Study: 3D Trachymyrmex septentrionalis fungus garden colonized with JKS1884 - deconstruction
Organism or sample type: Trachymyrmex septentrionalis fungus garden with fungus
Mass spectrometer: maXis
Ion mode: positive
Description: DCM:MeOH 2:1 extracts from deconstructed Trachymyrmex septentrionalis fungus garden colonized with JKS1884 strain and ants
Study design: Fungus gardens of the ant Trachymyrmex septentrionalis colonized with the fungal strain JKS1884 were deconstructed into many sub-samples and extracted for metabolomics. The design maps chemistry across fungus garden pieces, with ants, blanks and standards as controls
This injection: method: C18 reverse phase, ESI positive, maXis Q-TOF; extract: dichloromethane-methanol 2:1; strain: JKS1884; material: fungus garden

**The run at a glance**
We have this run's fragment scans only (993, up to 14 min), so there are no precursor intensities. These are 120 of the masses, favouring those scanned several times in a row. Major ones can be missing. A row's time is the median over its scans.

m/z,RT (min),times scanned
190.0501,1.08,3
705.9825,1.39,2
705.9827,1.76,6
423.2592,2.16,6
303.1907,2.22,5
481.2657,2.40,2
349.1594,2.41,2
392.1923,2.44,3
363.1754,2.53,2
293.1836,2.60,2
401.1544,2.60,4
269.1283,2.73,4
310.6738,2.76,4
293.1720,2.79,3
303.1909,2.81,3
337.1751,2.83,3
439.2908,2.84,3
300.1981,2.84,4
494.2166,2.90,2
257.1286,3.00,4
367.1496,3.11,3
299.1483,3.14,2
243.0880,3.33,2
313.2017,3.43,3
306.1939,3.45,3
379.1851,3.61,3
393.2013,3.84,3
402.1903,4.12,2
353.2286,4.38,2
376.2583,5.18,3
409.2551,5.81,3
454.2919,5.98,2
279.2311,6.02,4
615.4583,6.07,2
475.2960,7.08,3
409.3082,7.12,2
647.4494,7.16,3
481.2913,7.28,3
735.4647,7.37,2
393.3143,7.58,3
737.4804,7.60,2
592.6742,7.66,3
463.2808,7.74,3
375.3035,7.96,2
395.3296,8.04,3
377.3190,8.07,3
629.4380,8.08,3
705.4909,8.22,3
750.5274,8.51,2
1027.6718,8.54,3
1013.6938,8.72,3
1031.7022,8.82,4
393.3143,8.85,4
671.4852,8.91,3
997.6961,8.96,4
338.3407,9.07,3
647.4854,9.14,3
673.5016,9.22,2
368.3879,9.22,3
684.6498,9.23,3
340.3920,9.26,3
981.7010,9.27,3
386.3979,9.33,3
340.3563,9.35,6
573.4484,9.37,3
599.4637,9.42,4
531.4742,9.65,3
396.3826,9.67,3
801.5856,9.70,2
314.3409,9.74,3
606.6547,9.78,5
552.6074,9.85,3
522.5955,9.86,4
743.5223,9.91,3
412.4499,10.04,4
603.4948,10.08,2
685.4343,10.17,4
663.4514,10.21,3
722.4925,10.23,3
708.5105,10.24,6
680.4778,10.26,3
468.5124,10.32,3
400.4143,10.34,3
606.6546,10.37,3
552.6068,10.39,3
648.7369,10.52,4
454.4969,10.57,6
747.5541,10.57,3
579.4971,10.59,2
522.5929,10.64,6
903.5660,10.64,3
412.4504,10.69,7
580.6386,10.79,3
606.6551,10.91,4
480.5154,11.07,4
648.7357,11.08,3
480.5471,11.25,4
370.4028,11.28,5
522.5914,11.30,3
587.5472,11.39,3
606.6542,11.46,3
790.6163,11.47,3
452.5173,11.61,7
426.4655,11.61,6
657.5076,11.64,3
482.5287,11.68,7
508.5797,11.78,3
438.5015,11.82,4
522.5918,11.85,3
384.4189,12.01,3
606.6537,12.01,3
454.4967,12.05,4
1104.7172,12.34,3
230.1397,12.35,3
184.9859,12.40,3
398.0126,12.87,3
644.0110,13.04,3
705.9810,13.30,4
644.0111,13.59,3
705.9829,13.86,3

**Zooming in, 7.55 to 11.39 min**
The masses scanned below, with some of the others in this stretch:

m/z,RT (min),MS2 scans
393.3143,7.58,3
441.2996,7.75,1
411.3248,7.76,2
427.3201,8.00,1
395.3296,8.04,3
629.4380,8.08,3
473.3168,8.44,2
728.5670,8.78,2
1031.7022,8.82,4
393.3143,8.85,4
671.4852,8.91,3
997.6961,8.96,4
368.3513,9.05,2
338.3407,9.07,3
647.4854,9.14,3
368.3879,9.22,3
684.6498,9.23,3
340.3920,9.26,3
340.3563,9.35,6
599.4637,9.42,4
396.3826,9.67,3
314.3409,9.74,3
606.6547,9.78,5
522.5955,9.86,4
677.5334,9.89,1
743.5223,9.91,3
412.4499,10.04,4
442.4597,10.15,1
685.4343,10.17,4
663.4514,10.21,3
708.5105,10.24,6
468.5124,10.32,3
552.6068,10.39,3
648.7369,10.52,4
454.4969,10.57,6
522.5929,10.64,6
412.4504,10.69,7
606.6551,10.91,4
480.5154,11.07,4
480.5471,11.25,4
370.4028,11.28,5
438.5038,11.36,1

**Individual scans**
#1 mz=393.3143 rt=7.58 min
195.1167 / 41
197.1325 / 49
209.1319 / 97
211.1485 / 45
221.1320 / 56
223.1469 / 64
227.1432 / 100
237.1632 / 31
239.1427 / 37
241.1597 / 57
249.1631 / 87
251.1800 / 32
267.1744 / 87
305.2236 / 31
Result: Ion formula probably C28H41O+.
Peak assignments: 195.1167 = C15H15+ loss of C13H26O; 197.1325 = C15H17+ loss of C13H24O; 209.1319 = C16H17+ loss of C12H24O; 211.1485 = C16H19+ loss of C12H22O; 221.1320 = C17H17+ loss of C11H24O; 227.1432 = C16H19O+ loss of C12H22; 237.1632 = C18H21+ loss of C10H20O; 239.1427 = C17H19O+ loss of C11H22; 241.1597 = C17H21O+ loss of C11H20; 249.1631 = C19H21+ loss of C9H20O; 251.1800 = C19H23+ loss of C9H18O; 267.1744 = C19H23O+ loss of C9H18

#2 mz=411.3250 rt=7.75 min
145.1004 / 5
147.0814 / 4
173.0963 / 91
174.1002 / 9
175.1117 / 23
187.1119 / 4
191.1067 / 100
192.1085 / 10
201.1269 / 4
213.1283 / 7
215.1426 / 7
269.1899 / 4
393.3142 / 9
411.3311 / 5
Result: Ion formula C28H43O2+; adduct and structure open.
Peak assignments: 173.0963 = C12H13O+; 175.1117 = C12H15O+; 187.1119 = C13H15O+; 191.1067 = C12H15O2+; 201.1269 = C14H17O+; 213.1283 = C15H17O+ loss of C13H26O; 215.1426 = C15H19O+ loss of C13H24O; 393.3142 = C28H41O+ loss of H2O; 411.3311 = precursor

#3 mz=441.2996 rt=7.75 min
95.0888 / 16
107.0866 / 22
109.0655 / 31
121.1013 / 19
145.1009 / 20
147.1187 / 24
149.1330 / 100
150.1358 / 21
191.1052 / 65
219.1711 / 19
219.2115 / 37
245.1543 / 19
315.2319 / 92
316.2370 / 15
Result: Tentatively Jiangxienone, CC(C)C(C)C=CC(C)C1CCC2C(=CC(=O)OC3(C)CCC=CC3=O)C(=O)CCC21C or a related isomer (C28H40O4, [M+H]+).
Candidates for C28H40O4 [M+H]+, with the chance of each: 33% Jiangxienone, CC(C)C(C)C=CC(C)C1CCC2C(=CC(=O)OC3(C)CCC=CC3=O)C(=O)CCC21C; 67% none of these
Peak assignments: 107.0866 = C8H11+; 109.0655 = C7H9O+; 121.1013 = C9H13+; 145.1009 = C11H13+; 149.1330 = C11H17+; 219.2115 = C16H27+; 245.1543 = C16H21O2+ loss of C12H20O2; 315.2319 = C21H31O2+ loss of C7H10O2

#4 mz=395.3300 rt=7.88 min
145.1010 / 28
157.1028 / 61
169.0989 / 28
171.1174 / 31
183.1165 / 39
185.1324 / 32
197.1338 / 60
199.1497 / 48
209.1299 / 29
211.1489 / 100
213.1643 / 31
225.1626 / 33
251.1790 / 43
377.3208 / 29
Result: Ion formula C28H43O+; adduct and structure open. Likely class: Steroids and steroid derivatives.
Candidates, with the chance of each: 17% Cerevisterol, CC(C)C(C)C=CC(C)C1CCC2C3=CC(O)C4(O)CC(O)CCC4(C)C3CCC21C as [M+H-2H2O]+; 14% ergosta-5,7,22,24(28)-tetraen-3beta-ol, C=C(C=CC(C)C1CCC2C3=CC=C4CC(O)CCC4(C)C3CCC21C)C(C)C as [M+H]+; 6% 2beta,3beta,12alpha-trihydroxyergosta-7,22-diene, CC(C)C(C)C=CC(C)C1CCC2C3=CCC4CC(O)C(O)CC4(C)C3CC(O)C21C as [M+H-2H2O]+; 63% none of these
Peak assignments: 145.1010 = C11H13+; 171.1174 = C13H15+; 183.1165 = C14H15+; 185.1324 = C14H17+; 197.1338 = C15H17+ loss of C13H26O; 211.1489 = C16H19+ loss of C12H24O; 213.1643 = C16H21+ loss of C12H22O; 251.1790 = C19H23+ loss of C9H20O; 377.3208 = C28H41+ loss of H2O

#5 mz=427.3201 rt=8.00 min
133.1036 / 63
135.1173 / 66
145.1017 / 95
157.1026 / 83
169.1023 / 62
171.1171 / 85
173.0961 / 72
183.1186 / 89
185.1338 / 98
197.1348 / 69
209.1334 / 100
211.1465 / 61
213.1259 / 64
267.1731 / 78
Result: Ion formula C28H43O3+; adduct and structure open.
Peak assignments: 135.1173 = C10H15+; 145.1017 = C11H13+; 169.1023 = C13H13+; 171.1171 = C13H15+; 173.0961 = C12H13O+; 185.1338 = C14H17+; 209.1334 = C16H17+

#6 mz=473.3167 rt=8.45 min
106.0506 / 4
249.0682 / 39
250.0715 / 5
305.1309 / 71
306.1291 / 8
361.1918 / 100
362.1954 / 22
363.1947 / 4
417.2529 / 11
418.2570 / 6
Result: C29H46O3P+; most likely C29H45O3P as [M+H]+. No structure assigned.
Candidates for C29H45O3P [M+H]+, with the chance of each: 25% CC(C)(C)c1ccc(OP(C)(=O)Oc2ccc(C(C)(C)C)cc2C(C)(C)C)c(C(C)(C)C)c1; 14% bis(2,4-ditert-butylphenyl) methyl phosphite, COP(Oc1ccc(C(C)(C)C)cc1C(C)(C)C)Oc1ccc(C(C)(C)C)cc1C(C)(C)C; 11% Cc1cc(C(C)(C)C)c(OP(O)Oc2ccc(C(C)(C)C)cc2C(C)(C)C)c(C(C)(C)C)c1; 50% none of these
Peak assignments: 249.0682 = C13H14O3P+; 305.1309 = C17H22O3P+ loss of C12H24; 361.1918 = C21H30O3P+ loss of C8H16

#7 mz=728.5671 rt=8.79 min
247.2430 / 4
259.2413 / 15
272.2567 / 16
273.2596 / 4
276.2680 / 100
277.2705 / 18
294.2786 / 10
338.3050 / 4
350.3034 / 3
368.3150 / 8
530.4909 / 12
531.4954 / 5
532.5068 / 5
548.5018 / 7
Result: Lipid HexCer 35:2;O3 (C41H77NO9, [M+H]+); chains and positions are not fixed.
Peak assignments: 259.2413 = C19H31+; 276.2680 = C19H34N+; 294.2786 = C19H36NO+; 368.3150 = C22H42NO3+; 548.5018 = C35H66NO3+ loss of C6H12O6

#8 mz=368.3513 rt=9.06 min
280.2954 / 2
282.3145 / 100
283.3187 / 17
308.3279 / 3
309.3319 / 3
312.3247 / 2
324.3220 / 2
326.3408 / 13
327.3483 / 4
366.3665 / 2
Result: Ion formula C23H46NO2+; adduct and structure open.
Peak assignments: 282.3145 = C19H40N+ loss of C4H6O2; 326.3408 = C21H44NO+ loss of C2H2O

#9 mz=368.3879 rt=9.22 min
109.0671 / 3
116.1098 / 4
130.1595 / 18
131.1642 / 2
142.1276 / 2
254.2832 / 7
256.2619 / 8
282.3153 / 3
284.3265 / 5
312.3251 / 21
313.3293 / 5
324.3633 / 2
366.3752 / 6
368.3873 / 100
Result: Ion formula C24H50NO+; adduct and structure open.
Candidates for C24H49NO [M+H]+, with the chance of each: 5% N,N-dibutylhexadecanamide, CCCCCCCCCCCCCCCC(=O)N(CCCC)CCCC; 5% N-(2-methylheptan-2-yl)hexadecanamide, CCCCCCCCCCCCCCCC(=O)NC(C)(C)CCCCC; 90% none of these
Peak assignments: 130.1595 = C8H20N+; 282.3153 = C19H40N+ loss of C5H10O; 312.3251 = C20H42NO+ loss of C4H8; 324.3633 = C22H46N+ loss of C2H4O; 368.3873 = precursor

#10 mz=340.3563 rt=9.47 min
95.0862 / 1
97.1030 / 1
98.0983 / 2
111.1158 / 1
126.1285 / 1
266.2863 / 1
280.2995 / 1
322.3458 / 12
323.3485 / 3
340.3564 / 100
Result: C22H46NO+; most likely C22H45NO as [M+H]+. No structure assigned.
Candidates for C22H45NO [M+H]+, with the chance of each: 28% 2-[[(Z)-icos-11-enyl]amino]ethanol, CCCCCCCCC=CCCCCCCCCCCNCCO; 6% 3-(nonadec-1-enylamino)propan-1-ol, CCCCCCCCCCCCCCCCCC=CNCCCO; 3% CCCCCCCCCCCCCCCCC1CCC(O)C(C)N1 (in silico); 63% none of these
Peak assignments: 95.0862 = C7H11+; 126.1285 = C8H16N+; 266.2863 = C18H36N+ loss of C4H10O; 280.2995 = C19H38N+ loss of C3H8O; 322.3458 = C22H44N+ loss of H2O; 340.3564 = precursor

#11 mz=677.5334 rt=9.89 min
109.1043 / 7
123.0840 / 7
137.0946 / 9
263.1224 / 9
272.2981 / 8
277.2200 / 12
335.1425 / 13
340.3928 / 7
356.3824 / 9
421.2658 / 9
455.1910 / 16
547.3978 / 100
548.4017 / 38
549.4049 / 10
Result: Ion formula probably C41H73O7+.
Peak assignments: 547.3978 = C33H55O6+ loss of C8H18O

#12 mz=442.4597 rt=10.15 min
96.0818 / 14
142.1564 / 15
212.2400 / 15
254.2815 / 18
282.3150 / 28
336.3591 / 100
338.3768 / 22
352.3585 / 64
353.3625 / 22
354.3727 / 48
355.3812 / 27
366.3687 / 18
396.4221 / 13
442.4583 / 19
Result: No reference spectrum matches. No formula scored well. Fragments with one fitting formula: 96.0818 C6H10N+.

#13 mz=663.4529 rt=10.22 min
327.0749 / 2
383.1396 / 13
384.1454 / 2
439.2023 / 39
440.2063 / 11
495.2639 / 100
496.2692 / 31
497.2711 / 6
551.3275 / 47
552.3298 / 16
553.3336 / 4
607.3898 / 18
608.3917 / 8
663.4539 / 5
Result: Tris(2,4-di-tert-butylphenyl)phosphate, C42H63O4P, [M+H]+, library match (level 2). SMILES CC(C)(C)c1ccc(OP(=O)(Oc2ccc(C(C)(C)C)cc2C(C)(C)C)Oc2ccc(C(C)(C)C)cc2C(C)(C)C)c(C(C)(C)C)c1.
Peak assignments: 383.1396 = C22H24O4P+; 439.2023 = C26H32O4P+; 551.3275 = C34H48O4P+ loss of C8H16; 607.3898 = C38H56O4P+ loss of C4H8; 663.4539 = precursor

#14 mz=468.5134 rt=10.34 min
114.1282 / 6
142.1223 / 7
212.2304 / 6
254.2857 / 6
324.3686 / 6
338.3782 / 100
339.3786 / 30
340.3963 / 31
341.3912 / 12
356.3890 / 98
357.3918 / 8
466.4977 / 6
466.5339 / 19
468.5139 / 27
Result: Ion formula C31H66NO+; adduct and structure open.
Peak assignments: 114.1282 = C7H16N+; 254.2857 = C17H36N+; 338.3782 = C23H48N+ loss of C8H18O; 340.3963 = C23H50N+ loss of C8H16O; 356.3890 = C23H50NO+ loss of C8H16; 468.5139 = precursor

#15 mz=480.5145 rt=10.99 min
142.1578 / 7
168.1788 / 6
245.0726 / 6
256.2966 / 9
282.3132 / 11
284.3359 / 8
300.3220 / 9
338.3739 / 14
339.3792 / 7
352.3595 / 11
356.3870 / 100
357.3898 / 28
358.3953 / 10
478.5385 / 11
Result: Ion formula probably C32H66NO+. A better scan would help confirm this.

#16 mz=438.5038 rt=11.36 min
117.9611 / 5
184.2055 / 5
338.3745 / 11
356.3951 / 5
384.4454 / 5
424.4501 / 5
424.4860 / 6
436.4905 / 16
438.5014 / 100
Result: Ion formula probably C30H64N+.

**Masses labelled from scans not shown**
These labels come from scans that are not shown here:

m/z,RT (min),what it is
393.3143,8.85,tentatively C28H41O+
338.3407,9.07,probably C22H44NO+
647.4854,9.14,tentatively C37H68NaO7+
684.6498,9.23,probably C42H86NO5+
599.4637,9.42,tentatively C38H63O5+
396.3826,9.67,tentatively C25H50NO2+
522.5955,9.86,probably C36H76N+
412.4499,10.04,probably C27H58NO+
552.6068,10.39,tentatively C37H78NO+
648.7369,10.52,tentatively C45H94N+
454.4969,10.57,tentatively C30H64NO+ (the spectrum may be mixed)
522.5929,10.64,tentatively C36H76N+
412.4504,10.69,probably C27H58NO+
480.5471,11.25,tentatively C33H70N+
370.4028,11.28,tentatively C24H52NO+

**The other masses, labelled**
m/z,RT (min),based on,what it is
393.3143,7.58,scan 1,tentatively C28H41O+
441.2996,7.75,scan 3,"tentatively Jiangxienone or an isomer, C28H40O4 [M+H]+"
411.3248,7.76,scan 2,C28H43O2+
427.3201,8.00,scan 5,C28H43O3+
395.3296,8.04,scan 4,C28H43O+
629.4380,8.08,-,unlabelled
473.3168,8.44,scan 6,probably C29H45O3P [M+H]+
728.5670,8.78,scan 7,"HexCer 35:2;O3, C41H77NO9 [M+H]+"
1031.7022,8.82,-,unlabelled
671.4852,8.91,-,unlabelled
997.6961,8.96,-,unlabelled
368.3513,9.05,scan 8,C23H46NO2+
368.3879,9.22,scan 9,C24H50NO+
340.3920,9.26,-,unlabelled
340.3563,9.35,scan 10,probably C22H45NO [M+H]+
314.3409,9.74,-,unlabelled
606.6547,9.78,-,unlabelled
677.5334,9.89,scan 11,tentatively C41H73O7+
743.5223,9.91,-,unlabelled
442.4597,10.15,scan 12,unlabelled
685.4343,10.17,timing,"probably [M+Na]+ of the molecule that gives 663.4514 (putatively Tris(2,4-di-tert-butylphenyl)phosphate), usually a lab contaminant"
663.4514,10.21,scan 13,"putatively Tris(2,4-di-tert-butylphenyl)phosphate, C42H63O4P [M+H]+, usually a lab contaminant"
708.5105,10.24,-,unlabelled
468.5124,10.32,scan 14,C31H66NO+
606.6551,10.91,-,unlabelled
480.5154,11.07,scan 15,tentatively C32H66NO+
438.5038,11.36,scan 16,tentatively C30H64N+

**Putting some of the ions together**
- At 10.21 min, 2 masses probably come from one molecule, putatively Tris(2,4-di-tert-butylphenyl)phosphate (C42H63O4P), usually a lab contaminant: 663.4514 [M+H]+ and 685.4343 [M+Na]+.